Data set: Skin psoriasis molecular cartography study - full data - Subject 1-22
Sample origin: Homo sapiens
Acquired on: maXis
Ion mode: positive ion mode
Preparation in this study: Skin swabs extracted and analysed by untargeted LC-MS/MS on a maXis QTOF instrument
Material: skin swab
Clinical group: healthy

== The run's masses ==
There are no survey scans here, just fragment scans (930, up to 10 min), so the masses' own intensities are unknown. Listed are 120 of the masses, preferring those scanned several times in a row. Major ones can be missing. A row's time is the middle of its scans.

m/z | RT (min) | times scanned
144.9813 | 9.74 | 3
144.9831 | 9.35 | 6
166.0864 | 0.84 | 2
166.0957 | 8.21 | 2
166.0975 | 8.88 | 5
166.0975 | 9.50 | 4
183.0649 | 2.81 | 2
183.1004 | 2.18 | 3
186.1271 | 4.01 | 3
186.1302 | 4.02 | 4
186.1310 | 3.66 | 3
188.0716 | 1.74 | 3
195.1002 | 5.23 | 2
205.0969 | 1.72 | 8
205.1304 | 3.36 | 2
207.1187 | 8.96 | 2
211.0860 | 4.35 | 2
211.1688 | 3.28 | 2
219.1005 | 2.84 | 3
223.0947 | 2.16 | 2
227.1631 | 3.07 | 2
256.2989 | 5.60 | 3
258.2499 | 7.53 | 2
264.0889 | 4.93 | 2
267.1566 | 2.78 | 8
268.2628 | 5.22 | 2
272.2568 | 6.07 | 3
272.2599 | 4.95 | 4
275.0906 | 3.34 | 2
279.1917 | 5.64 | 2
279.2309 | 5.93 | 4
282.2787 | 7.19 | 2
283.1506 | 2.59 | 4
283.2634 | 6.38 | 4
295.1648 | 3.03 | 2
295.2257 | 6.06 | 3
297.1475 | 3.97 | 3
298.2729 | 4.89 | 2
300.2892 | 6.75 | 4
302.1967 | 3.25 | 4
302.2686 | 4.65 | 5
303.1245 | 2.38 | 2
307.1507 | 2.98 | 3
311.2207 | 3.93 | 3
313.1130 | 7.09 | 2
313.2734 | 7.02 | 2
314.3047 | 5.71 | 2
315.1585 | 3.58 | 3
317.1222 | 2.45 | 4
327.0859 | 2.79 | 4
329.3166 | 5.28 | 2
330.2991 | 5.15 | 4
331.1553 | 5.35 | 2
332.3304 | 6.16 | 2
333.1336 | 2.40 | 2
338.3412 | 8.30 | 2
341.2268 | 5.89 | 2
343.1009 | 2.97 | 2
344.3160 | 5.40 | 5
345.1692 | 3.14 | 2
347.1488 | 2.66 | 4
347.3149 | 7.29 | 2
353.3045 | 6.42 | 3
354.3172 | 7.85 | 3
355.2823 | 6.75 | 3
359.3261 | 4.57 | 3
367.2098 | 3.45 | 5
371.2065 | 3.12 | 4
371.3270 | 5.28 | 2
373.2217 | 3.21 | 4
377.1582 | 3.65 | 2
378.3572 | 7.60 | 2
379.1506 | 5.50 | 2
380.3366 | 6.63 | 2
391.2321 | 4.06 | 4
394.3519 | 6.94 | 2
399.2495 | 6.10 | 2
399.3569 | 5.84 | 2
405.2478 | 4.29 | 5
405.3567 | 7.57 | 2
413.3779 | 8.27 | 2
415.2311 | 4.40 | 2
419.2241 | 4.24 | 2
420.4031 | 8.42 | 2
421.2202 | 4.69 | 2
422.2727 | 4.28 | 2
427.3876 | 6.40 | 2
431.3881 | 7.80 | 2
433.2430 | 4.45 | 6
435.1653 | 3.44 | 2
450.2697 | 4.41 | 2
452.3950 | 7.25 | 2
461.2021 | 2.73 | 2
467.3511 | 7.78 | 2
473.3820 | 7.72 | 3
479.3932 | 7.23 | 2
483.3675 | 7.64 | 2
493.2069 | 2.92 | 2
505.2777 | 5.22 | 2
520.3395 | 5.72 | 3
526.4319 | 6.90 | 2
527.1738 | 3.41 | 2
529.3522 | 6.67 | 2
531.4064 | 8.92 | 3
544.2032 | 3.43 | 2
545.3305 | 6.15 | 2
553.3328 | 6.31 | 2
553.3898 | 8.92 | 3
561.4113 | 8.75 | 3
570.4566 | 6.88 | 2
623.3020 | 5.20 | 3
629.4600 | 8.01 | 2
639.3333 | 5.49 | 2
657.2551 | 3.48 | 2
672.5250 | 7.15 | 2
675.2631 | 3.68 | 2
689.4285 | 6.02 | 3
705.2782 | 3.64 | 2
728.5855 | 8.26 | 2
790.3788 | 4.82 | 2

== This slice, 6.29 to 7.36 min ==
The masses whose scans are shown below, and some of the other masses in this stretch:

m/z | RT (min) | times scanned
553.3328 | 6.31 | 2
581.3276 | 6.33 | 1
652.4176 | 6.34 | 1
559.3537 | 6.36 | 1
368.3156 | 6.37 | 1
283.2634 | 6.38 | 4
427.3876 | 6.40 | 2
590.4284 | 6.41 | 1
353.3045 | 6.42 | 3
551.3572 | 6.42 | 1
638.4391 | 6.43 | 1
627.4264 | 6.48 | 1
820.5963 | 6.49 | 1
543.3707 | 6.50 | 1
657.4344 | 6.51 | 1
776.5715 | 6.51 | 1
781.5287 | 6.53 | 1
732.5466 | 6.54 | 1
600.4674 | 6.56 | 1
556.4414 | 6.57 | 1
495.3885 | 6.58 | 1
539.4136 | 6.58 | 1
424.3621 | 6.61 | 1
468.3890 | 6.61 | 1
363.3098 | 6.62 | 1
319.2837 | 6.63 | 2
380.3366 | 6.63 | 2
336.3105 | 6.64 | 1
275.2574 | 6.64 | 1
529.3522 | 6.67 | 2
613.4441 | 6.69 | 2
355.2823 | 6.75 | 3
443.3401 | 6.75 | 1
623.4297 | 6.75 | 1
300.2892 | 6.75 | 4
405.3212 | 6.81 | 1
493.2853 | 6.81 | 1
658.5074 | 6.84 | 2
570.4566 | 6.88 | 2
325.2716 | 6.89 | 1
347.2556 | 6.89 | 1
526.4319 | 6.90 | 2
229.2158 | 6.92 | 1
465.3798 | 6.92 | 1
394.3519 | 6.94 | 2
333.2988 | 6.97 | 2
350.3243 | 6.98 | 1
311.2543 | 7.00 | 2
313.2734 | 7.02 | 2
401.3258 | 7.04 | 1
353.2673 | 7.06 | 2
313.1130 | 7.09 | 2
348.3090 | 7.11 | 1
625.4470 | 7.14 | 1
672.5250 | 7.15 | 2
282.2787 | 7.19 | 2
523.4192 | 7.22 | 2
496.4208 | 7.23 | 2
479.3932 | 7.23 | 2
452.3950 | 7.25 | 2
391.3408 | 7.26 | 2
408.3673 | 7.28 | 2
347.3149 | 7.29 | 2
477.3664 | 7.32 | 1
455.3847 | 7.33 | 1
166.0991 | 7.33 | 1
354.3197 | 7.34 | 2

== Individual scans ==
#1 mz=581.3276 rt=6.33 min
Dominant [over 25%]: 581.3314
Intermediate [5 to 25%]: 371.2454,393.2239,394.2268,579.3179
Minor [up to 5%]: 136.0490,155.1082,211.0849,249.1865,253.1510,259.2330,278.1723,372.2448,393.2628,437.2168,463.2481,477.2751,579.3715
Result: Best ion formula, uncertain: C29H50NaO10+. Another ion of the same compound would help confirm this.

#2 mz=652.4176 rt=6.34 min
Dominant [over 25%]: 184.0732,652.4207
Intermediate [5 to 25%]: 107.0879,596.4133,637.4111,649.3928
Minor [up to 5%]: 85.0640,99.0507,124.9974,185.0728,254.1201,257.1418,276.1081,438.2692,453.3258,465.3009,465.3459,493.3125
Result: Tentatively the lipid PS 26:0 (C32H62NO10P, [M+H]+).
Peak formulas, by exact mass:
m/z 652.4207 precursor
m/z 184.0732 C5H15NO4P+
m/z 85.0640 C5H9O+

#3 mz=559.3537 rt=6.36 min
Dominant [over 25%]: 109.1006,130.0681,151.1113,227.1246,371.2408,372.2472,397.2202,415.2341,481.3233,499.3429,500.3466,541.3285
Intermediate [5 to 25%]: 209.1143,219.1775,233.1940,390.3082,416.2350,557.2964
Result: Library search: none. No formula scored well. By mass alone: 109.1006 C8H13+.

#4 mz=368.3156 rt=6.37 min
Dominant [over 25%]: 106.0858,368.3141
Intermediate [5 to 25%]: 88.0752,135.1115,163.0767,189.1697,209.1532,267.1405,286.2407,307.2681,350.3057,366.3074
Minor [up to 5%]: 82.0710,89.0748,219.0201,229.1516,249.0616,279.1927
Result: Probably FA 18:2 amide of diethanolamine, C22H41NO3, as [M+H]+.
Peak formulas, by exact mass:
m/z 368.3141 precursor
m/z 350.3057 C22H40NO2+
m/z 209.1532 C13H21O2+
m/z 106.0858 C4H12NO2+
m/z 88.0752 C4H10NO+

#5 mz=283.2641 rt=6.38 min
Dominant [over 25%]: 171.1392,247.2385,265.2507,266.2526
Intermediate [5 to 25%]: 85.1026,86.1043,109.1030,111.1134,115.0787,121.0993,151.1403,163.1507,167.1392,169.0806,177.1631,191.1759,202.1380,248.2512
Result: Ion C18H35O2+, likely [M+H]+ of C18H34O2; structure open. Some main peaks are unassigned, so the spectrum may be mixed.

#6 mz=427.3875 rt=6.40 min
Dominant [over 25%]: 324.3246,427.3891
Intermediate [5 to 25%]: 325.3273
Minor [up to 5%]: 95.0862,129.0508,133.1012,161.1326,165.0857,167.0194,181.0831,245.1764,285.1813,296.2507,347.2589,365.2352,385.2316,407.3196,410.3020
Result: [M+H]+ of C25H50N2O3; a weak lead is carboxymethyl-dimethyl-[3-(octadecanoylamino)propyl]azanium, CCCCCCCCCCCCCCCCCC(=O)NCCC[N+](C)(C)CC(=O)[O-] or something close to it. A better scan would help confirm this.
Peak formulas, by exact mass:
m/z 427.3891 precursor
m/z 324.3246 C21H42NO+
m/z 95.0862 C7H11+

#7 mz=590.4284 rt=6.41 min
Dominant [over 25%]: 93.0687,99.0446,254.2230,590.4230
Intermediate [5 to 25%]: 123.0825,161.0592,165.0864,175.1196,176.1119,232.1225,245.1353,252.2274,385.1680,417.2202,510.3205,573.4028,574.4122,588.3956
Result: The ion is C31H60NO9+. A better scan would help confirm this.

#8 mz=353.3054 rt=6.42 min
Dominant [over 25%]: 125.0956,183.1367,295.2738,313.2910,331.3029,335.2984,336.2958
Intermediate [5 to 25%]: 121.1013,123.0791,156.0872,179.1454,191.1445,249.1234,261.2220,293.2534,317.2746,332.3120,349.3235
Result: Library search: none. No formula scored well. By mass alone: 121.1013 C9H13+.

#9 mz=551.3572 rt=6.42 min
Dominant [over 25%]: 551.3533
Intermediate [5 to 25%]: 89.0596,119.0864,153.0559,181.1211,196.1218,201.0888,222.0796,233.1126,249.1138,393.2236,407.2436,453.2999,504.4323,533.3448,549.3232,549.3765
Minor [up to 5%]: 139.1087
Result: Best ion formula, uncertain: C29H52NaO8+. A better scan would help confirm this.

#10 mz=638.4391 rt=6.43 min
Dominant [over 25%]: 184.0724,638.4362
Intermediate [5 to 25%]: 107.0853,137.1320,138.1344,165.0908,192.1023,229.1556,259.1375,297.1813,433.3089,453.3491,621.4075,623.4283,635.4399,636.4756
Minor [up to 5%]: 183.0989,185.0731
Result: Tentatively the lipid PS O-26:0 (C32H64NO9P, [M+H]+).
Peak formulas, by exact mass:
m/z 638.4362 precursor
m/z 621.4075 C32H62O9P+
m/z 433.3089 C23H46O5P+
m/z 297.1813 C13H30O5P+
m/z 192.1023 C11H14NO2+
m/z 184.0724 C5H15NO4P+
m/z 165.0908 C10H13O2+
m/z 137.1320 C10H17+
m/z 107.0853 C8H11+

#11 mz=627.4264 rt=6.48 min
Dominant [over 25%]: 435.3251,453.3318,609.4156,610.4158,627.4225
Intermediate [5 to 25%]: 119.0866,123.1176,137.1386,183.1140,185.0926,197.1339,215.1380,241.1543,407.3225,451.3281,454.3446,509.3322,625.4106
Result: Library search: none. No formula scored well. Mass differences fit H2O to 609.4156. By mass alone: 123.1176 C9H15+, 119.0866 C9H11+.

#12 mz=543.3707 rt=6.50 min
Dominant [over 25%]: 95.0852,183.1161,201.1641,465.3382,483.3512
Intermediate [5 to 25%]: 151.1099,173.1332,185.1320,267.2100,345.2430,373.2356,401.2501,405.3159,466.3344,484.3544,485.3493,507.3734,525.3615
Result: Best ion formula, uncertain: C33H51O6+. A better scan would help confirm this.

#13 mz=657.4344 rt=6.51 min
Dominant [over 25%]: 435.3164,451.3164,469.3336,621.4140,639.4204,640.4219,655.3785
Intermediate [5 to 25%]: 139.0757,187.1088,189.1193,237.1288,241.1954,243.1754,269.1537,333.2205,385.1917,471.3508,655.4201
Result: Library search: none. No formula scored well. Mass differences fit H2O to 639.4204, 2 H2O to 621.4140.

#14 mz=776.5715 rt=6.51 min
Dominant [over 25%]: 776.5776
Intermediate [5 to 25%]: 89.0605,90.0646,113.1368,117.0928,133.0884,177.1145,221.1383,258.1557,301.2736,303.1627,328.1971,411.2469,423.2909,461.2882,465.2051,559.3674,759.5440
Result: Best ion formula, uncertain: C38H82NO14+. This spectrum alone may not be enough to confirm it.

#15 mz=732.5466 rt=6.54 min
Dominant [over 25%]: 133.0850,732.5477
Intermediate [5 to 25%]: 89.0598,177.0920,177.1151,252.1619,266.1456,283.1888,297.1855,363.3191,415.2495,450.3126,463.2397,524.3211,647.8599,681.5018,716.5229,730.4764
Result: Best ion formula, uncertain: C36H78NO13+.
Peak formulas, by exact mass:
m/z 732.5477 precursor
m/z 463.2397 C18H39O13+
m/z 297.1855 C20H25O2+
m/z 283.1888 C16H27O4+
m/z 177.1151 C11H15NO+•
m/z 177.0920 C11H13O2+
m/z 133.0850 C6H13O3+
m/z 89.0598 C4H9O2+

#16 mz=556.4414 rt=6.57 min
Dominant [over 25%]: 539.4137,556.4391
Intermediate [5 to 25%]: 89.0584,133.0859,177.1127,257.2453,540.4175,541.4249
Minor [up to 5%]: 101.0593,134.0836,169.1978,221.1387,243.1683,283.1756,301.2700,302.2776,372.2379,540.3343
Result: [M+NH4]+ of C28H58O9; a weak lead is Octaethylene glycol monododecyl ether, CCCCCCCCCCCCOCCOCCOCCOCCOCCOCCOCCOCCO or something close to it.
Peak formulas, by exact mass:
m/z 556.4391 precursor
m/z 539.4137 C28H59O9+
m/z 283.1756 C12H27O7+
m/z 257.2453 C16H33O2+
m/z 221.1387 C10H21O5+
m/z 177.1127 C8H17O4+
m/z 133.0859 C6H13O3+
m/z 101.0593 C5H9O2+
m/z 89.0584 C4H9O2+

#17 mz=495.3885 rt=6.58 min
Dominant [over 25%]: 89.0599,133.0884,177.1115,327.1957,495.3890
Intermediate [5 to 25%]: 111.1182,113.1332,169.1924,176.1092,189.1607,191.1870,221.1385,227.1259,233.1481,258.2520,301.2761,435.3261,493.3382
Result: Ion C26H55O8+, likely [M+H]+ of C26H54O8; structure open.

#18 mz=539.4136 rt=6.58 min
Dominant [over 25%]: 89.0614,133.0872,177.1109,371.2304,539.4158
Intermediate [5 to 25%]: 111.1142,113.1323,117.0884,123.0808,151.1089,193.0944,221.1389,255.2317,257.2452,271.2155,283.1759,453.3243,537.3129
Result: Appears at about the same time as scan 16, and together they fit one molecule, C28H58O9, as [M+NH4]+ there and [M+H]+ here. So this ion is probably C28H59O9+.

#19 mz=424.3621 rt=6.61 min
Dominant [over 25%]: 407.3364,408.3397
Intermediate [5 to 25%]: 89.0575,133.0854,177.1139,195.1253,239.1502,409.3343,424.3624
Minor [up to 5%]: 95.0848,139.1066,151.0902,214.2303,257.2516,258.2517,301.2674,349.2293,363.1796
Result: [M+NH4]+ of C22H46O6; probably Laureth-5, CCCCCCCCCCCCOCCOCCOCCOCCOCCO or a near isomer. Class: Organooxygen compounds.
Peak formulas, by exact mass:
m/z 424.3624 precursor
m/z 407.3364 C22H47O6+
m/z 239.1502 C10H23O6+

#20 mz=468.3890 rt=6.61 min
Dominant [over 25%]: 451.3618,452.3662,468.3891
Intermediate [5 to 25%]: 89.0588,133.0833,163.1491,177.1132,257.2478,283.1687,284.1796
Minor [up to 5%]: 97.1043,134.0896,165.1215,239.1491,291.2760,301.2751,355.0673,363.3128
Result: Ion C24H54NO7+, likely [M+NH4]+ of C24H50O7; structure open. A better scan would help confirm this.
Structure candidates for C24H50O7 [M+NH4]+, most likely first:
Hexaethylene glycol monododecyl ether, CCCCCCCCCCCCOCCOCCOCCOCCOCCOCCO 0.24
none of these 0.76
Peak formulas, by exact mass:
m/z 468.3891 precursor
m/z 451.3618 C24H51O7+
m/z 257.2478 C16H33O2+
m/z 163.1491 C12H19+

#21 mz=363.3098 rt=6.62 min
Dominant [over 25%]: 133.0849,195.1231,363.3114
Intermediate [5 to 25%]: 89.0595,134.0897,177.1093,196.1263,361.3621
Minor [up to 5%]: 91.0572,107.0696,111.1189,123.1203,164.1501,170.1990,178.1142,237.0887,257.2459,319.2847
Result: [M+H]+ of C20H42O5; a weak lead is 3,6,9,12-Tetraoxatetracosan-1-ol, CCCCCCCCCCCCOCCOCCOCCOCCO or something close to it. Class: Organooxygen compounds.
Structure candidates for C20H42O5 [M+H]+, most likely first:
3,6,9,12-Tetraoxatetracosan-1-ol, CCCCCCCCCCCCOCCOCCOCCOCCO 0.23
2-[2-[2-[2-(3-methylundecoxy)ethoxy]ethoxy]ethoxy]ethanol, CCCCCCCCC(C)CCOCCOCCOCCOCCO 0.04
none of these 0.73
Peak formulas, by exact mass:
m/z 363.3114 precursor
m/z 319.2847 C18H39O4+
m/z 257.2459 C16H33O2+
m/z 195.1231 C8H19O5+
m/z 107.0696 C4H11O3+

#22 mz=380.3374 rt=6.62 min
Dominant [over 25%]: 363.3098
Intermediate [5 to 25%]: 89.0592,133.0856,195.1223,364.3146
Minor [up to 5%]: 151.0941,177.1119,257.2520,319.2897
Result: Appears at about the same time as scan 21, and the two masses fit one molecule, C20H42O5, as [M+H]+ there and [M+NH4]+ here. [M+NH4]+ of C20H42O5; probably 3,6,9,12-Tetraoxatetracosan-1-ol, CCCCCCCCCCCCOCCOCCOCCOCCO or a near isomer. Class: Organooxygen compounds.
Peak formulas, by exact mass:
m/z 363.3098 C20H43O5+
m/z 195.1223 C8H19O5+

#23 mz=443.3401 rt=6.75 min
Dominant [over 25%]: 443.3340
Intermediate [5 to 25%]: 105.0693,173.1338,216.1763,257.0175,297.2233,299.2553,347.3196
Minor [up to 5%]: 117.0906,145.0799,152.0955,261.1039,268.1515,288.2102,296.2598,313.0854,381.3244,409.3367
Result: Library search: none. No formula scored well. By mass alone: 105.0693 C8H9+.

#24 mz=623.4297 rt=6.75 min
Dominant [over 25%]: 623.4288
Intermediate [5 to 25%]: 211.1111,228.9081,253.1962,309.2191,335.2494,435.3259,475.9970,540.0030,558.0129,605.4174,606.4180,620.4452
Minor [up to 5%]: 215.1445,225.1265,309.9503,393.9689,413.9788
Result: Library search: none. No formula scored well. Mass differences fit H2O to 605.4174.

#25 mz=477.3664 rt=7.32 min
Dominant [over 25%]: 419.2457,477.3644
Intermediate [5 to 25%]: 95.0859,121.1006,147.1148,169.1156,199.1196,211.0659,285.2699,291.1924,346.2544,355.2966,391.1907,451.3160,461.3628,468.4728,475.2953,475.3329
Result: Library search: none. No formula scored well. By mass alone: 121.1006 C9H13+, 95.0859 C7H11+.

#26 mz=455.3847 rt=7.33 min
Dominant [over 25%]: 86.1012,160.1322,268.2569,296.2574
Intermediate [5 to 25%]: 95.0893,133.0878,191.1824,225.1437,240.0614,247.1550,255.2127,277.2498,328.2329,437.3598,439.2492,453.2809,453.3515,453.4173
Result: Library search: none. No formula scored well.

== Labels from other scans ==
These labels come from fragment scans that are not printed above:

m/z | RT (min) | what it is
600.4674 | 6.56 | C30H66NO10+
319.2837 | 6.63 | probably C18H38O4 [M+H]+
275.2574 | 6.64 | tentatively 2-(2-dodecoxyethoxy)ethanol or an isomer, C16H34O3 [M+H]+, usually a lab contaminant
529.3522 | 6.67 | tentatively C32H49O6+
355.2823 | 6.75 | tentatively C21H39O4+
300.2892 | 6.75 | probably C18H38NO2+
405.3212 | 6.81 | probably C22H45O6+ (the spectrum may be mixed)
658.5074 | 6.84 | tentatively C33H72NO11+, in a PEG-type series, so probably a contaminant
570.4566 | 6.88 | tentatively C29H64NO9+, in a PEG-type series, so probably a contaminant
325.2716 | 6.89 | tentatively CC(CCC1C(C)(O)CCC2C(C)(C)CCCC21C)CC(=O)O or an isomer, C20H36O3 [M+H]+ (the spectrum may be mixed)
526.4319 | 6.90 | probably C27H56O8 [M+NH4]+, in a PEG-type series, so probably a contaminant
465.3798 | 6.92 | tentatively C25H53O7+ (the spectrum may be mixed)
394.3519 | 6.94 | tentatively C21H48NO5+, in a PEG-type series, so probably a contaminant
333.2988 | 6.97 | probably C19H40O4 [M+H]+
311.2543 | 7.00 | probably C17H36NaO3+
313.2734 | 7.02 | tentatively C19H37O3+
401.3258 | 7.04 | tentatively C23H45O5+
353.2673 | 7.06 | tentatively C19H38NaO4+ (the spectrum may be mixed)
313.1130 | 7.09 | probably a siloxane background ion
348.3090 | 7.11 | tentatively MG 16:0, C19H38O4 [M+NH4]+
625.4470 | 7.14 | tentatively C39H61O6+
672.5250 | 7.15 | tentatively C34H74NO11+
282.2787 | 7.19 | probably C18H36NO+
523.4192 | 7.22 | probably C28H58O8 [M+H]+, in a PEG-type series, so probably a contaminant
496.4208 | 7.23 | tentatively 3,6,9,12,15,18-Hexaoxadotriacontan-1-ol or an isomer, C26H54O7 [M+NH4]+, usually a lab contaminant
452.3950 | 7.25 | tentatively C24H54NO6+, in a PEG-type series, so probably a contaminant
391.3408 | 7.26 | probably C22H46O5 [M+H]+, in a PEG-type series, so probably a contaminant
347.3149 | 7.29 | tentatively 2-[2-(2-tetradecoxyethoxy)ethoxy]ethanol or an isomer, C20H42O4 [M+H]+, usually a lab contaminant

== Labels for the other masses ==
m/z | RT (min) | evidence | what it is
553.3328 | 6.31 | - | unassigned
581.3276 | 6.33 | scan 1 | tentatively C29H50NaO10+
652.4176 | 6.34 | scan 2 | tentatively PS 26:0, C32H62NO10P [M+H]+
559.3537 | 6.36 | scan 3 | unassigned
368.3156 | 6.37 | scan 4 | likely FA 18:2 amide of diethanolamine, C22H41NO3 [M+H]+, usually a lab contaminant
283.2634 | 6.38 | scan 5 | probably C18H34O2 [M+H]+ (the spectrum may be mixed)
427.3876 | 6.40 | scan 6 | tentatively carboxymethyl-dimethyl-[3-(octadecanoylamino)propyl]azanium or an isomer, C25H50N2O3 [M+H]+, usually a lab contaminant
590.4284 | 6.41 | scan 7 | probably C31H60NO9+
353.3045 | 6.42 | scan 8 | unassigned
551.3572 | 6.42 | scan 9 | tentatively C29H52NaO8+
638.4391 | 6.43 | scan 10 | tentatively PS O-26:0, C32H64NO9P [M+H]+
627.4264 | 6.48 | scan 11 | unassigned
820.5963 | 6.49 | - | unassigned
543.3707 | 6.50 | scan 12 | tentatively C33H51O6+
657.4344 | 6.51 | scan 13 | unassigned
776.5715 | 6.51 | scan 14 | tentatively C38H82NO14+
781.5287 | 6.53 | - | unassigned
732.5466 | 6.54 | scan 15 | tentatively C36H78NO13+
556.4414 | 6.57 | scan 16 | tentatively Octaethylene glycol monododecyl ether or an isomer, C28H58O9 [M+NH4]+, usually a lab contaminant
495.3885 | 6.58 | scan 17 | probably C26H54O8 [M+H]+
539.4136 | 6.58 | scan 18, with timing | probably [M+H]+ of the molecule that gives 556.4414 (tentatively Octaethylene glycol monododecyl ether or an isomer), usually a lab contaminant
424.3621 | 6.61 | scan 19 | likely Laureth-5 or an isomer, C22H46O6 [M+NH4]+, usually a lab contaminant
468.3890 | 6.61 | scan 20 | probably C24H50O7 [M+NH4]+
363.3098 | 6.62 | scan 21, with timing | probably [M+H]+ of the molecule that gives 380.3366 (likely 3,6,9,12-Tetraoxatetracosan-1-ol or an isomer), usually a lab contaminant
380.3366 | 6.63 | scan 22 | likely 3,6,9,12-Tetraoxatetracosan-1-ol or an isomer, C20H42O5 [M+NH4]+, usually a lab contaminant
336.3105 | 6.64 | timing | probably [M+NH4]+ of the molecule that gives 319.2837 (C18H38O4)
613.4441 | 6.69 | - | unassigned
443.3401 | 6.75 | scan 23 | unassigned
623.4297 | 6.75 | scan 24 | unassigned
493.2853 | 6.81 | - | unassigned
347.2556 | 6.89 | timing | probably [M+Na]+ of the molecule that gives 325.2716 (tentatively CC(CCC1C(C)(O)CCC2C(C)(C)CCCC21C)CC(=O)O or an isomer)
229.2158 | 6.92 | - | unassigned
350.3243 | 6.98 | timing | probably [M+NH4]+ of the molecule that gives 333.2988 (C19H40O4)
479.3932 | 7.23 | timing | probably [M+H]+ of the molecule that gives 496.4208 (tentatively 3,6,9,12,15,18-Hexaoxadotriacontan-1-ol or an isomer), usually a lab contaminant
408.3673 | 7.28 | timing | probably [M+NH4]+ of the molecule that gives 391.3408 (C22H46O5), in a PEG-type series, so probably a contaminant
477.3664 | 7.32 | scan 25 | unassigned
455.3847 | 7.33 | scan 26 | unassigned
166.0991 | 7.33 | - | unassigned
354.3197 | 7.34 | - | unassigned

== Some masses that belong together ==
- At 6.57 min, 2 masses probably come from one molecule, tentatively Octaethylene glycol monododecyl ether or an isomer (C28H58O9), usually a lab contaminant: 556.4414 [M+NH4]+ and 539.4136 [M+H]+.
- At 6.63 min, 2 masses probably come from one molecule, likely 3,6,9,12-Tetraoxatetracosan-1-ol or an isomer (C20H42O5), usually a lab contaminant: 380.3366 [M+NH4]+ and 363.3098 [M+H]+.
- At 6.63 min, 2 masses probably come from one molecule, C18H38O4: 319.2837 [M+H]+ and 336.3105 [M+NH4]+.
- At 6.89 min, 2 masses probably come from one molecule, tentatively CC(CCC1C(C)(O)CCC2C(C)(C)CCCC21C)CC(=O)O or an isomer (C20H36O3): 325.2716 [M+H]+ and 347.2556 [M+Na]+.
- At 6.97 min, 2 masses probably come from one molecule, C19H40O4: 333.2988 [M+H]+ and 350.3243 [M+NH4]+.
- At 7.23 min, 2 masses probably come from one molecule, tentatively 3,6,9,12,15,18-Hexaoxadotriacontan-1-ol or an isomer (C26H54O7), usually a lab contaminant: 496.4208 [M+NH4]+ and 479.3932 [M+H]+.
- At 7.26 min, 2 masses probably come from one molecule, C22H46O5, in a PEG-type series, so probably a contaminant: 391.3408 [M+H]+ and 408.3673 [M+NH4]+.